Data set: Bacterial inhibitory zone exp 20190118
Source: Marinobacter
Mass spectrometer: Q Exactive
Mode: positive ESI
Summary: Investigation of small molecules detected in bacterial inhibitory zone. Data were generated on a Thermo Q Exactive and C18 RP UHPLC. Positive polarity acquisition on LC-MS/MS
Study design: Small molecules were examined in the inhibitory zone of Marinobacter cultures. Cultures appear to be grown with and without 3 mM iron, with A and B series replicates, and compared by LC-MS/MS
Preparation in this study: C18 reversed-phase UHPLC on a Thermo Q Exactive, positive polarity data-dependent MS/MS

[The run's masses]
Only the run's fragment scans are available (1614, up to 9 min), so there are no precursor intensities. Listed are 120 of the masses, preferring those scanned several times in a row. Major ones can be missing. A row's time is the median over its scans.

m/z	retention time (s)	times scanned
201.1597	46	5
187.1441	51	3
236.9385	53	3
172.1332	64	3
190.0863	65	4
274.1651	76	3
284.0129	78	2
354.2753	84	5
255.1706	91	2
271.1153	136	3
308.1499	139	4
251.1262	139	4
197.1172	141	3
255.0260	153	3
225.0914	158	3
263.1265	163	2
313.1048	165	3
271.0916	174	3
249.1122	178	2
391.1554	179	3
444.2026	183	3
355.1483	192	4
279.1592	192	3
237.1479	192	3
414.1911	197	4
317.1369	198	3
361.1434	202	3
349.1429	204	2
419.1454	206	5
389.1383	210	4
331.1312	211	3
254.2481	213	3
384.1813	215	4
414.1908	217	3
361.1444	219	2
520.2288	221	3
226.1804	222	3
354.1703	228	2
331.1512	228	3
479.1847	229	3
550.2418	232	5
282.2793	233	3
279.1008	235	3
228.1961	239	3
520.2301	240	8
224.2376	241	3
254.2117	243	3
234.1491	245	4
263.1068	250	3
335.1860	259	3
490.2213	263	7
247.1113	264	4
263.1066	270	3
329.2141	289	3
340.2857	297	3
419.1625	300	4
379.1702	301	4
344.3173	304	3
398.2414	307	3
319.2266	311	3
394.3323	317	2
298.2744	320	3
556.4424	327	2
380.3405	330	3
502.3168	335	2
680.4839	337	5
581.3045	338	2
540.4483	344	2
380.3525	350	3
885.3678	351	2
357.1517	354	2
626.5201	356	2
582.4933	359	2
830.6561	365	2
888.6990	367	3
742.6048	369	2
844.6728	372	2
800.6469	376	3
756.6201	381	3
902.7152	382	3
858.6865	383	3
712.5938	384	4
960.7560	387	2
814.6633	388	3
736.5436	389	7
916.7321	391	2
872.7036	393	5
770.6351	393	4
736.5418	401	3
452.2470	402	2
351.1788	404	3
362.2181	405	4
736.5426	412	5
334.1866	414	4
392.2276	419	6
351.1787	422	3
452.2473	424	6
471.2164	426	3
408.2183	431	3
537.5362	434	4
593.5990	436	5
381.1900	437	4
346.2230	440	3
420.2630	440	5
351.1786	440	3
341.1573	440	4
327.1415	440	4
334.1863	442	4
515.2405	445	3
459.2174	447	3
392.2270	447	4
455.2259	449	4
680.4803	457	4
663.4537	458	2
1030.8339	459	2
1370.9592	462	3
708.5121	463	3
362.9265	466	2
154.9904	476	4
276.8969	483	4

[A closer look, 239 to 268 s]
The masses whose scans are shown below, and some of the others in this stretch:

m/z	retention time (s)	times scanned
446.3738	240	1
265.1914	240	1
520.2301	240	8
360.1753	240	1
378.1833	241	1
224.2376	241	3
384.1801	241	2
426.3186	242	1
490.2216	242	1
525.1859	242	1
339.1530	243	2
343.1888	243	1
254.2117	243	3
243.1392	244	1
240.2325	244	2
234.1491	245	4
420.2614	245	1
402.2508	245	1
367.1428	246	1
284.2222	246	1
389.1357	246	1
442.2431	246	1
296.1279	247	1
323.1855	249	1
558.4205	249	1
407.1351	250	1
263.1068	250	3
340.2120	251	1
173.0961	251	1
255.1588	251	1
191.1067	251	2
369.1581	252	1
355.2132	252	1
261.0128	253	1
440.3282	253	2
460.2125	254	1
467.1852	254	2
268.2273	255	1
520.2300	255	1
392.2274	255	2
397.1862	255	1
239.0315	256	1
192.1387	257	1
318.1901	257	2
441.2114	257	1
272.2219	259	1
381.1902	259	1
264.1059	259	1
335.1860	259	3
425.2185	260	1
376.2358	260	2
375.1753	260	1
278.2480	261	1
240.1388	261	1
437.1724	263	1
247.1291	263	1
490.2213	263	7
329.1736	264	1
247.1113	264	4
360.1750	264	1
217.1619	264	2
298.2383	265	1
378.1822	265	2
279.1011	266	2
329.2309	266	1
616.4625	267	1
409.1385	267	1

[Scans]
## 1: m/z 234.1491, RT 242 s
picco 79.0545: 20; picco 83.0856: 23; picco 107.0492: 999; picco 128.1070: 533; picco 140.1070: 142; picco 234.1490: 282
Ion formula C14H20NO2+; adduct and structure open. Estimated probability 0.99.
Assigned peaks:
- 234.1490 = C14H20NO2+ precursor
- 140.1070 = C8H14NO+ (C6H6O lost)
- 128.1070 = C7H14NO+
- 107.0492 = C7H7O+

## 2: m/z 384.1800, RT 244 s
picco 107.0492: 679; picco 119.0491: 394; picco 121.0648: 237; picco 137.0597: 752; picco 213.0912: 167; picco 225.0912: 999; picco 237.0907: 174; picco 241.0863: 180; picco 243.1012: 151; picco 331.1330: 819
[M+NH4]+ of C22H22O5; a weak lead is 2,6-bis[[2-hydroxy-3-(hydroxymethyl)phenyl]methyl]phenol, OCc1cccc(Cc2cccc(Cc3cccc(CO)c3O)c2O)c1O or something close to it. Estimated probability 0.51.
Assigned peaks:
- 331.1330 = C22H19O3+ (2 H2O + NH3 lost)
- 243.1012 = C15H15O3+
- 241.0863 = C15H13O3+
- 237.0907 = C16H13O2+
- 225.0912 = C15H13O2+
- 213.0912 = C14H13O2+
- 137.0597 = C8H9O2+
- 121.0648 = C8H9O+
- 119.0491 = C8H7O+
- 107.0492 = C7H7O+
Chance of each structure for C22H22O5 [M+NH4]+:
- 2,6-bis[[2-hydroxy-3-(hydroxymethyl)phenyl]methyl]phenol, OCc1cccc(Cc2cccc(Cc3cccc(CO)c3O)c2O)c1O 27%
- something else 73%

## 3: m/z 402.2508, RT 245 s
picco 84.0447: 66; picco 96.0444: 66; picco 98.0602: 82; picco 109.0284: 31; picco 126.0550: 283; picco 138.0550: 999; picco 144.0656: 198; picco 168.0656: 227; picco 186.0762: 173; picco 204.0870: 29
Ion C20H36NO7+, likely [M+H]+ of C20H35NO7; structure open. Estimated probability 0.79. Likely class: Organooxygen compounds.
Assigned peaks:
- 186.0762 = C8H12NO4+
- 168.0656 = C8H10NO3+
- 144.0656 = C6H10NO3+
- 138.0550 = C7H8NO2+
- 126.0550 = C6H8NO2+
- 98.0602 = C5H8NO+
- 96.0444 = C5H6NO+
- 84.0447 = C4H6NO+

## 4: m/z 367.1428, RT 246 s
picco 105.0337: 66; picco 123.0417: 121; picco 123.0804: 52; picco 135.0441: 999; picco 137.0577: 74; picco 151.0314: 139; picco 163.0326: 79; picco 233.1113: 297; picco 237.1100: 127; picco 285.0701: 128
Formula candidates: C16H23N4O4S+, score 0.10.

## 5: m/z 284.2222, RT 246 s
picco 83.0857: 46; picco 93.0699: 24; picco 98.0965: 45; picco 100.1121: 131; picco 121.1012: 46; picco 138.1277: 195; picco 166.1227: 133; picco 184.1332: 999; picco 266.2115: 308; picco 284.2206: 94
Ion C16H30NO3+, likely [M+H]+ of C16H29NO3; structure open. Estimated probability 0.97. Likely class: Fatty Acyls.
Assigned peaks:
- 284.2206 = C16H30NO3+ precursor
- 266.2115 = C16H28NO2+ (H2O lost)
- 184.1332 = C10H18NO2+
- 166.1227 = C10H16NO+
- 138.1277 = C9H16N+
- 121.1012 = C9H13+
- 100.1121 = C6H14N+
- 98.0965 = C6H12N+
- 83.0857 = C6H11+
Chance of each structure for C16H29NO3 [M+H]+:
- O=C(O)CCCCCCCCC(=O)NC1CCCCC1 (in silico) 19%
- something else 81%

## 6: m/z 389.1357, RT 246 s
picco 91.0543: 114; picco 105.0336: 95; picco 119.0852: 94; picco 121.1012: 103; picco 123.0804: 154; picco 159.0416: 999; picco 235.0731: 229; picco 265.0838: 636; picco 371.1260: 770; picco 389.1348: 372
Appears at about the same time as scan 2, and together they fit one molecule, C22H22O5, as [M+NH4]+ there and [M+Na]+ here. The ion is then C22H22NaO5+.
Assigned peaks:
- 389.1348 = C22H22NaO5+ precursor
- 371.1260 = C22H20NaO4+ (H2O lost)
- 265.0838 = C15H14NaO3+
- 235.0731 = C14H12NaO2+
- 159.0416 = C8H8NaO2+
- 123.0804 = C8H11O+
- 121.1012 = C9H13+
- 119.0852 = C9H11+
- 105.0336 = C7H5O+
- 91.0543 = C7H7+

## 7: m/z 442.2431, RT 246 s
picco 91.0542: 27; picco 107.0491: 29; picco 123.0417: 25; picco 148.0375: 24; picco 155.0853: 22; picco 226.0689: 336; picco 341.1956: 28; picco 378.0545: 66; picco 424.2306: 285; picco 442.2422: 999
Best ion formula, uncertain: C20H37NNaO8+. Another ion of the same compound would help confirm this. Estimated probability 0.66.
Assigned peaks:
- 442.2422 = C20H37NNaO8+ precursor
- 424.2306 = C20H35NNaO7+ (H2O lost)
- 226.0689 = C8H13NNaO5+
- 155.0853 = C12H11+
- 148.0375 = C6H7NNaO2+
- 123.0417 = C5H8NaO2+
- 107.0491 = C7H7O+
- 91.0542 = C7H7+

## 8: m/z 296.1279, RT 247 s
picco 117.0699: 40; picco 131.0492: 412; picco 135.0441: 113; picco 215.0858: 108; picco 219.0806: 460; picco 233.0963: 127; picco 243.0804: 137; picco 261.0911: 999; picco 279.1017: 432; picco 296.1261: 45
Ion C18H18NO3+, likely [M+NH4]+ of C18H14O3; structure open. Estimated probability 0.95.
Assigned peaks:
- 296.1261 = C18H18NO3+ precursor
- 279.1017 = C18H15O3+ (NH3 lost)
- 261.0911 = C18H13O2+ (H2O + NH3 lost)
- 243.0804 = C18H11O+ (2 H2O + NH3 lost)
- 233.0963 = C17H13O+ (CH5NO2 lost)
- 219.0806 = C16H11O+ (C2H7NO2 lost)
- 215.0858 = C17H11+
- 135.0441 = C8H7O2+
- 131.0492 = C9H7O+
- 117.0699 = C9H9+

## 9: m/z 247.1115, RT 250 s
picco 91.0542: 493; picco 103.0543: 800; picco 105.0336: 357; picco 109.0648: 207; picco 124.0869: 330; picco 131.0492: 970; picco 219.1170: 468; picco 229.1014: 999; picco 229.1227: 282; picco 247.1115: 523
Ion C18H15O+, likely [M+H]+ of C18H14O; structure open. Estimated probability 0.83.
Assigned peaks:
- 247.1115 = C18H15O+ precursor
- 229.1014 = C18H13+ (H2O lost)
- 219.1170 = C17H15+ (CO lost)
- 131.0492 = C9H7O+
- 109.0648 = C7H9O+
- 105.0336 = C7H5O+
- 103.0543 = C8H7+
- 91.0542 = C7H7+

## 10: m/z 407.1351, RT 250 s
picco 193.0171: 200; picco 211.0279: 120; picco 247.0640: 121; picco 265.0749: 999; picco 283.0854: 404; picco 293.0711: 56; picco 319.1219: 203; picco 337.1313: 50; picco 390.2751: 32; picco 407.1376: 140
Formula candidates: C21H19N4O5+, score 0.40.

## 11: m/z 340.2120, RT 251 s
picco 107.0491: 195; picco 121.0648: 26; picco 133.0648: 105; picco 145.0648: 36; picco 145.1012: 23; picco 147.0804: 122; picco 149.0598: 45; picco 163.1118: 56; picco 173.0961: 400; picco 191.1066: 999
Ion formula C18H30NO5+; adduct and structure open. Estimated probability 0.97.
Assigned peaks:
- 191.1066 = C12H15O2+
- 173.0961 = C12H13O+
- 163.1118 = C11H15O+
- 149.0598 = C9H9O2+
- 147.0804 = C10H11O+
- 133.0648 = C9H9O+
- 107.0491 = C7H7O+

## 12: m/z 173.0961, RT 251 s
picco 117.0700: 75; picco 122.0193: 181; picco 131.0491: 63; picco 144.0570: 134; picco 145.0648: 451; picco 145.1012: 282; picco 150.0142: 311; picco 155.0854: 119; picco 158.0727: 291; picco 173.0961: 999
Ion formula C12H13O+; adduct and structure open. Estimated probability 1.00.
Assigned peaks:
- 173.0961 = C12H13O+ precursor
- 158.0727 = C11H10O+•
- 155.0854 = C12H11+ (H2O lost)
- 145.1012 = C11H13+ (CO lost)
- 145.0648 = C10H9O+ (C2H4 lost)
- 144.0570 = C10H8O+•
- 131.0491 = C9H7O+ (C3H6 lost)
- 117.0700 = C9H9+ (C3H4O lost)

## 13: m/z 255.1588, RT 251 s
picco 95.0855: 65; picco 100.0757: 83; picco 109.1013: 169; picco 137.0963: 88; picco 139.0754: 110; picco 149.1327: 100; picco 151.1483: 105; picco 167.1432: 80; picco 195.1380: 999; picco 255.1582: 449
Ion C14H23O4+, likely [M+H]+ of C14H22O4; structure open. Estimated probability 0.89.
Assigned peaks:
- 255.1582 = C14H23O4+ precursor
- 195.1380 = C12H19O2+ (C2H4O2 lost)
- 167.1432 = C11H19O+ (C3H4O3 lost)
- 151.1483 = C11H19+
- 149.1327 = C11H17+
- 139.0754 = C8H11O2+
- 137.0963 = C9H13O+
- 109.1013 = C8H13+
- 95.0855 = C7H11+

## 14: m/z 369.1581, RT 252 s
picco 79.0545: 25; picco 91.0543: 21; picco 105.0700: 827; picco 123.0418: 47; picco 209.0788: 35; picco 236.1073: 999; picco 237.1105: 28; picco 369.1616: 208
Best ion formula, uncertain: C24H21N2O2+. Estimated probability 0.54.
Assigned peaks:
- 369.1616 = C24H21N2O2+ precursor
- 236.1073 = C16H14NO+
- 105.0700 = C8H9+
Chance of each structure for C24H20N2O2 [M+H]+:
- O=C1c2ccccc2CN1Cc1cccc(CN2Cc3ccccc3C2=O)c1 35%
- something else 65%

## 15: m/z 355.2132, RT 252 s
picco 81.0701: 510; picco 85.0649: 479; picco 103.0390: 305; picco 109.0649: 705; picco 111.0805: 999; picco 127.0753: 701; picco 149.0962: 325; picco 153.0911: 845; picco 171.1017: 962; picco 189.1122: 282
Ion C19H31O6+, likely [M+H]+ of C19H30O6; structure open. Estimated probability 0.94.
Assigned peaks:
- 189.1122 = C9H17O4+
- 171.1017 = C9H15O3+
- 153.0911 = C9H13O2+
- 149.0962 = C10H13O+
- 127.0753 = C7H11O2+
- 111.0805 = C7H11O+
- 109.0649 = C7H9O+
- 103.0390 = C4H7O3+
- 85.0649 = C5H9O+
- 81.0701 = C6H9+

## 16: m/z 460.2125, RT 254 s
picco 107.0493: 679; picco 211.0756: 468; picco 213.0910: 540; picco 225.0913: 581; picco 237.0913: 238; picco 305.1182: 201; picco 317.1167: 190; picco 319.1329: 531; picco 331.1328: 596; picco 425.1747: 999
Best ion formula, uncertain: C28H30NO5+. Estimated probability 0.81.
Assigned peaks:
- 425.1747 = C28H25O4+ (H2O + NH3 lost)
- 331.1328 = C22H19O3+
- 319.1329 = C21H19O3+
- 317.1167 = C21H17O3+
- 305.1182 = C20H17O3+
- 237.0913 = C16H13O2+
- 225.0913 = C15H13O2+
- 213.0910 = C14H13O2+
- 211.0756 = C14H11O2+
- 107.0493 = C7H7O+

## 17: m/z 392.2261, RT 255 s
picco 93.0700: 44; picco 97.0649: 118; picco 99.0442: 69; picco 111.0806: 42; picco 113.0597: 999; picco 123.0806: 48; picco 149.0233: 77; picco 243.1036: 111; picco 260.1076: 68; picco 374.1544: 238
Formula candidates: C22H34NO3S+, score 0.38.

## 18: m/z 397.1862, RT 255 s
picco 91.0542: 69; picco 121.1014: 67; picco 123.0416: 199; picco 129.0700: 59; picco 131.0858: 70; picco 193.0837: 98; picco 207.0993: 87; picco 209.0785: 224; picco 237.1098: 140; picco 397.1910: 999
Low-mass fragments fit 131.0858 C10H11+, 129.0700 C10H9+, 121.1014 C9H13+, 91.0542 C7H7+. Often a marker: 91.0542 (benzyl or tropylium); isomers are possible.

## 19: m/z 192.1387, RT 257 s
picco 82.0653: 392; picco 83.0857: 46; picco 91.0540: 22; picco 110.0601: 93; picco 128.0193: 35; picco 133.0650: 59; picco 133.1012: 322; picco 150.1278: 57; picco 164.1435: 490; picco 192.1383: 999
Ion C12H18NO+, likely [M+H]+ of C12H17NO; structure open. Estimated probability 0.96.
Assigned peaks:
- 192.1383 = C12H18NO+ precursor
- 164.1435 = C11H18N+ (CO lost)
- 150.1278 = C10H16N+ (C2H2O lost)
- 133.1012 = C10H13+ (C2H5NO lost)
- 133.0650 = C9H9O+ (C3H9N lost)
- 110.0601 = C6H8NO+ (C6H10 lost)
- 91.0540 = C7H7+
- 83.0857 = C6H11+
- 82.0653 = C5H8N+
Chance of each structure for C12H17NO [M+H]+:
- 5-cyclohexyl-1-methylpyrrole-2-carbaldehyde, Cn1c(C=O)ccc1C1CCCCC1 45%
- 5-cyclohexyl-1-methylpyrrole-3-carbaldehyde, Cn1cc(C=O)cc1C1CCCCC1 11%
- something else 44%

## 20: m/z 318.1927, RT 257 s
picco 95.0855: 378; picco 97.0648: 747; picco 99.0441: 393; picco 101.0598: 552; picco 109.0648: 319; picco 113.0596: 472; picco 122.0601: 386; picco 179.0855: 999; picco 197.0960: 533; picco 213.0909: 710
Best ion formula, uncertain: C15H28NO6+. A better scan would help confirm this. Estimated probability 0.73.
Assigned peaks:
- 113.0596 = C6H9O2+
- 109.0648 = C7H9O+
- 101.0598 = C5H9O2+
- 99.0441 = C5H7O2+
- 97.0648 = C6H9O+
- 95.0855 = C7H11+

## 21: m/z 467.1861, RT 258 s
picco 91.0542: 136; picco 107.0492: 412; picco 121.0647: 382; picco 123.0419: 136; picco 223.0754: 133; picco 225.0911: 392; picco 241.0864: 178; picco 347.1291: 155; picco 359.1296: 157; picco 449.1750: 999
Best ion formula, uncertain: C30H27O5+. Estimated probability 0.72.
Assigned peaks:
- 449.1750 = C30H25O4+ (H2O lost)
- 359.1296 = C23H19O4+
- 347.1291 = C22H19O4+
- 241.0864 = C15H13O3+
- 225.0911 = C15H13O2+
- 223.0754 = C15H11O2+
- 121.0647 = C8H9O+
- 107.0492 = C7H7O+
- 91.0542 = C7H7+

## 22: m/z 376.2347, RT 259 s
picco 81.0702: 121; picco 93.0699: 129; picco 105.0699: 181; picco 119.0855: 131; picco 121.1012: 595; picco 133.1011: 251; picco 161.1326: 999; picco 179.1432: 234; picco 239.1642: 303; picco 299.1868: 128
Ion C18H34NO7+, likely [M+NH4]+ of C18H30O7; structure open. Estimated probability 0.97.
Assigned peaks:
- 299.1868 = C16H27O5+ (C2H7NO2 lost)
- 239.1642 = C14H23O3+
- 179.1432 = C12H19O+
- 161.1326 = C12H17+
- 133.1011 = C10H13+
- 121.1012 = C9H13+
- 119.0855 = C9H11+
- 105.0699 = C8H9+
- 93.0699 = C7H9+
- 81.0702 = C6H9+

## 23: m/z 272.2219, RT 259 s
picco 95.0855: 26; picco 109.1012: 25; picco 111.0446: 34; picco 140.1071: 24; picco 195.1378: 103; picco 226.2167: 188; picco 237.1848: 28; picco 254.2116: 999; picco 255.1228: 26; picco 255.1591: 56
Ion C15H30NO3+, likely [M+H]+ of C15H29NO3; structure open. Estimated probability 0.90.
Assigned peaks:
- 254.2116 = C15H28NO2+ (H2O lost)
- 226.2167 = C14H28NO+ (CH2O2 lost)
- 195.1378 = C12H19O2+

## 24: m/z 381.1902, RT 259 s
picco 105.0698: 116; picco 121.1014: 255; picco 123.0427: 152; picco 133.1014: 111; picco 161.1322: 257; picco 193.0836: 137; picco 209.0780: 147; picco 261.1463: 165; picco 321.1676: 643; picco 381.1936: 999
Comes out with scan 22, and together they fit one molecule, C18H30O7, as [M+NH4]+ there and [M+Na]+ here. From this scan alone: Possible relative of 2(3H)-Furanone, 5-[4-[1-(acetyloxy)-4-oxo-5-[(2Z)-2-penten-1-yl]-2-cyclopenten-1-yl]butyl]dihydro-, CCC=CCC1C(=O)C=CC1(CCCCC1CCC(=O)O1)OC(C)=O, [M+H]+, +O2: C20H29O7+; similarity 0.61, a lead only. Losses from the precursor: C2H4O2 to 321.1676. Low-mass fragments fit 161.1322 C12H17+, 133.1014 C10H13+, 121.1014 C9H13+, 105.0698 C8H9+.

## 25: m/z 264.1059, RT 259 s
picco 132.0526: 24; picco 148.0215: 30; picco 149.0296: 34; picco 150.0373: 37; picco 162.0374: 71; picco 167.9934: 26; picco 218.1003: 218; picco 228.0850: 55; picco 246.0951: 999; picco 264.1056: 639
Ion C14H18NO2S+, likely [M+H]+ of C14H17NO2S; structure open. Estimated probability 1.00. Likely class: Benzothiazoles.
Assigned peaks:
- 264.1056 = C14H18NO2S+ precursor
- 246.0951 = C14H16NOS+ (H2O lost)
- 228.0850 = C14H14NS+ (2 H2O lost)
- 218.1003 = C13H16NS+ (CH2O2 lost)
- 162.0374 = C9H8NS+
Chance of each structure for C14H17NO2S [M+H]+:
- 7-(1,3-benzothiazol-2-yl)heptanoic acid, O=C(O)CCCCCCc1nc2ccccc2s1 (in silico) 22%
- something else 78%

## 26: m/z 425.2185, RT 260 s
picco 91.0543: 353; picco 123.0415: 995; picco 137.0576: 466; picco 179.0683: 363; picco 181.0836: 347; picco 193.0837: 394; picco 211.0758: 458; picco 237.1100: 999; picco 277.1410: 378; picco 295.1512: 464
Low-mass fragments fit 91.0543 C7H7+. Often a marker: 91.0543 (benzyl or tropylium); isomers are possible.

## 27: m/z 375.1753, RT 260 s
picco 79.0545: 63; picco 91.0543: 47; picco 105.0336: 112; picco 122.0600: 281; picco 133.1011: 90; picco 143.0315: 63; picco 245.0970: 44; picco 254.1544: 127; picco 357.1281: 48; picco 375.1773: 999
Low-mass fragments fit 133.1011 C10H13+, 91.0543 C7H7+, 79.0545 C6H7+. Often a marker: 91.0543 (benzyl or tropylium); isomers are possible.

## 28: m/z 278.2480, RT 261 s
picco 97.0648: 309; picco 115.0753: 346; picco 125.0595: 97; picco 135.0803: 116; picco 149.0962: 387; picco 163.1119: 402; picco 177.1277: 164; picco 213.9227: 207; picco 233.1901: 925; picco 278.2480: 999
Ion formula C18H32NO+; adduct and structure open. Estimated probability 0.99.
Assigned peaks:
- 278.2480 = C18H32NO+ precursor
- 233.1901 = C16H25O+ (C2H7N lost)
- 177.1277 = C12H17O+
- 163.1119 = C11H15O+
- 149.0962 = C10H13O+
- 135.0803 = C9H11O+
- 97.0648 = C6H9O+

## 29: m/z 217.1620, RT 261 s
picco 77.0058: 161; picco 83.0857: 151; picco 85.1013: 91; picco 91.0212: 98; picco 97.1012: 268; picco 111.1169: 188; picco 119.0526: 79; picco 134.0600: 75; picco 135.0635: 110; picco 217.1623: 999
Ion C12H25OS+, likely [M+H]+ of C12H24OS; structure open. Estimated probability 0.94.
Assigned peaks:
- 217.1623 = C12H25OS+ precursor
- 119.0526 = C5H11OS+ (C7H14 lost)
- 111.1169 = C8H15+
- 97.1012 = C7H13+
- 91.0212 = C3H7OS+
- 85.1013 = C6H13+
- 83.0857 = C6H11+
- 77.0058 = C2H5OS+

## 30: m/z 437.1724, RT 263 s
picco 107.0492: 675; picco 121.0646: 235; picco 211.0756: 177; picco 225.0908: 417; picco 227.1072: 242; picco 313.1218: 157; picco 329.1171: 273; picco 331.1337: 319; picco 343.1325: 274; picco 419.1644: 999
Formula candidates: C22H30O7P+, score 0.45; C29H25O4+, score 0.34.

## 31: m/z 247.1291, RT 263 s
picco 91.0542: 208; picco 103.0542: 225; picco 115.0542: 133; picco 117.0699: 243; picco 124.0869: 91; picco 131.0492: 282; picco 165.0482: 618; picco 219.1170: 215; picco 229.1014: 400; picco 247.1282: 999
Low-mass fragments fit 91.0542 C7H7+. Often a marker: 91.0542 (benzyl or tropylium); isomers are possible.

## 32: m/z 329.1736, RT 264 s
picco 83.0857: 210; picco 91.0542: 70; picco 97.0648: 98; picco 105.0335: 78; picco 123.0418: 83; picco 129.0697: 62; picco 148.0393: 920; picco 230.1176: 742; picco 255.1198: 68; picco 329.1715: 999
Low-mass fragments fit 129.0697 C10H9+, 91.0542 C7H7+, 83.0857 C6H11+.

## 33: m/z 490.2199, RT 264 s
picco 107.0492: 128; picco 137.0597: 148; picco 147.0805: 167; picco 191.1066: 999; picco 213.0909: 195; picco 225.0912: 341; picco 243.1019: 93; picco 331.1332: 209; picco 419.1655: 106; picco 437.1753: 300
Ion C29H32NO6+, likely [M+NH4]+ of C29H28O6; structure open. Estimated probability 0.76.
Assigned peaks:
- 437.1753 = C29H25O4+ (2 H2O + NH3 lost)
- 419.1655 = C29H23O3+
- 331.1332 = C22H19O3+
- 243.1019 = C15H15O3+
- 225.0912 = C15H13O2+
- 213.0909 = C14H13O2+
- 191.1066 = C12H15O2+
- 147.0805 = C10H11O+
- 137.0597 = C8H9O2+
- 107.0492 = C7H7O+

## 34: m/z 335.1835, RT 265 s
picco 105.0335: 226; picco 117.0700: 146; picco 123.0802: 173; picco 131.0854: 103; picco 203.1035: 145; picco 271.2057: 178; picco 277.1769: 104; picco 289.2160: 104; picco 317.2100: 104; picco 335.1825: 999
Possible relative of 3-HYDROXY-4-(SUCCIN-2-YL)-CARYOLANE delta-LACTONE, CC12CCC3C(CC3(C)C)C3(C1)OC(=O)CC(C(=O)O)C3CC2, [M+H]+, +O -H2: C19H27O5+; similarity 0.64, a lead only. Formula candidates: C19H27O5+, score 0.08. Low-mass fragments fit 131.0854 C10H11+, 117.0700 C9H9+.

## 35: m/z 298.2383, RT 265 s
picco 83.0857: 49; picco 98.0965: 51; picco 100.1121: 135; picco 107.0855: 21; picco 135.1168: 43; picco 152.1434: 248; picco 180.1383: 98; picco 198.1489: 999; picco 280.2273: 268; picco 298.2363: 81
Ion C17H32NO3+, likely [M+H]+ of C17H31NO3; structure open. Estimated probability 0.97. Likely class: Fatty Acyls.
Assigned peaks:
- 298.2363 = C17H32NO3+ precursor
- 280.2273 = C17H30NO2+ (H2O lost)
- 198.1489 = C11H20NO2+
- 180.1383 = C11H18NO+
- 152.1434 = C10H18N+
- 135.1168 = C10H15+
- 100.1121 = C6H14N+
- 98.0965 = C6H12N+
- 83.0857 = C6H11+
Chance of each structure for C17H31NO3 [M+H]+:
- O=C(O)CCCCCCCCCC(=O)NC1CCCCC1 (in silico) 16%
- CC(C)CCC(C(=O)O)C(C)CC(=O)NC1CCCCC1 7%
- 2-[4-(cyclohexylamino)-4-oxobutan-2-yl]heptanoic acid, CCCCCC(C(=O)O)C(C)CC(=O)NC1CCCCC1 5%
- something else 72%

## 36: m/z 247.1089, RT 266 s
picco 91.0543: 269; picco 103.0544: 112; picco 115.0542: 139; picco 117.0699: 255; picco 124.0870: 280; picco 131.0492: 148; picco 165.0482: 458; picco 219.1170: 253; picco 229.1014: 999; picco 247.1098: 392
Low-mass fragments fit 117.0699 C9H9+, 115.0542 C9H7+, 103.0544 C8H7+, 91.0543 C7H7+. Often a marker: 91.0543 (benzyl or tropylium); isomers are possible.

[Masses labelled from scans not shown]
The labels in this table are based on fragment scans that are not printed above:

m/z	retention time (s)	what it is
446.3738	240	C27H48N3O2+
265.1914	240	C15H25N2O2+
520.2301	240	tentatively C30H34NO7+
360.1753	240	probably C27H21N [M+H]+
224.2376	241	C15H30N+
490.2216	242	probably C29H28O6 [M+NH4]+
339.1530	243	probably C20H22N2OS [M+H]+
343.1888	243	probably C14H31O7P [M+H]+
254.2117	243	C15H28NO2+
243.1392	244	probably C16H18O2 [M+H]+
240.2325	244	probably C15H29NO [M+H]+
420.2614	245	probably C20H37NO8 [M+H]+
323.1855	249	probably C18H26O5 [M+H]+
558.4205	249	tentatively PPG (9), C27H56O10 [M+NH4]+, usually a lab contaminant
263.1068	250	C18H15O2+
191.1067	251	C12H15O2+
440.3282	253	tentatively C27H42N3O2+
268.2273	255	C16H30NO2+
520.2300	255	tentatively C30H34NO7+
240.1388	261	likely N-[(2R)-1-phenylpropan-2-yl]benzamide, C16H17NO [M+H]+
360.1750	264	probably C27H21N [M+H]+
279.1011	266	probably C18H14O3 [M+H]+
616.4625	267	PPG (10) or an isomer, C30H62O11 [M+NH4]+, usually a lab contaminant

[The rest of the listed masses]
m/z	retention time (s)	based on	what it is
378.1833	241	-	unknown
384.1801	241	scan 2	tentatively 2,6-bis[[2-hydroxy-3-(hydroxymethyl)phenyl]methyl]phenol or an isomer, C22H22O5 [M+NH4]+
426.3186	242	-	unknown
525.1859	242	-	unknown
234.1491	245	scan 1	C14H20NO2+
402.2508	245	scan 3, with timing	probably [M+H-H2O]+ of the molecule that gives 420.2614 (C20H37NO8)
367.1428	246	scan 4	unknown
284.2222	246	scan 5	probably C16H29NO3 [M+H]+
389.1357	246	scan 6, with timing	probably [M+Na]+ of the molecule that gives 384.1801 (C22H22O5)
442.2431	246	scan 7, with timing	probably [M+Na]+ of the molecule that gives 420.2614 (C20H37NO8)
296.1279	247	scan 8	probably C18H14O3 [M+NH4]+
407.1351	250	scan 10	unknown
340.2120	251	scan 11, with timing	probably [M+NH4]+ of the molecule that gives 323.1855 (C18H26O5)
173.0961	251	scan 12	C12H13O+
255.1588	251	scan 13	probably C14H22O4 [M+H]+
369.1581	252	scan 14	tentatively C24H21N2O2+
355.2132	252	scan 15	probably C19H30O6 [M+H]+
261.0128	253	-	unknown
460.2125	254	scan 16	tentatively C28H30NO5+
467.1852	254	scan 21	tentatively C30H27O5+
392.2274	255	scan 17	unknown
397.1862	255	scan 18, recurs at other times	unknown (perhaps background, or a peak's tail)
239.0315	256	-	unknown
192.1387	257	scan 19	probably C12H17NO [M+H]+
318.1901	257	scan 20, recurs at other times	tentatively C15H28NO6+ (perhaps background, or a peak's tail)
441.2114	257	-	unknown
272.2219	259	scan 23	probably C15H29NO3 [M+H]+
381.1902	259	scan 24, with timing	probably [M+Na]+ of the molecule that gives 376.2358 (C18H30O7)
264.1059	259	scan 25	probably C14H17NO2S [M+H]+
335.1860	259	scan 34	unknown
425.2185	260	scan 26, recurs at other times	unknown (perhaps background, or a peak's tail)
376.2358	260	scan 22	probably C18H30O7 [M+NH4]+
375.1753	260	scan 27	unknown
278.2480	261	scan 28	C18H32NO+
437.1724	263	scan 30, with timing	probably [M+H-2H2O]+ of the molecule that gives 490.2213 (C29H28O6)
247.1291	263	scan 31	unknown
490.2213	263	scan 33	probably C29H28O6 [M+NH4]+
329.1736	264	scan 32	unknown
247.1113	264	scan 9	probably C18H14O [M+H]+
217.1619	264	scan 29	probably C12H24OS [M+H]+
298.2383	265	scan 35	probably C17H31NO3 [M+H]+
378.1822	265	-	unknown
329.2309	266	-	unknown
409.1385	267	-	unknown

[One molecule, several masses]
- At 241 s, 2 masses probably come from one molecule, tentatively 2,6-bis[[2-hydroxy-3-(hydroxymethyl)phenyl]methyl]phenol or an isomer (C22H22O5): 384.1801 [M+NH4]+ and 389.1357 [M+Na]+.
- At 245 s, 3 masses probably come from one molecule, C20H37NO8: 420.2614 [M+H]+, 442.2431 [M+Na]+ and 402.2508 [M+H-H2O]+.
- At 249 s, 2 masses probably come from one molecule, C18H26O5: 323.1855 [M+H]+ and 340.2120 [M+NH4]+.
- At 260 s, 2 masses probably come from one molecule, C18H30O7: 376.2358 [M+NH4]+ and 381.1902 [M+Na]+.
- At 263 s, 2 masses probably come from one molecule, C29H28O6: 490.2213 [M+NH4]+ and 437.1724 [M+H-2H2O]+.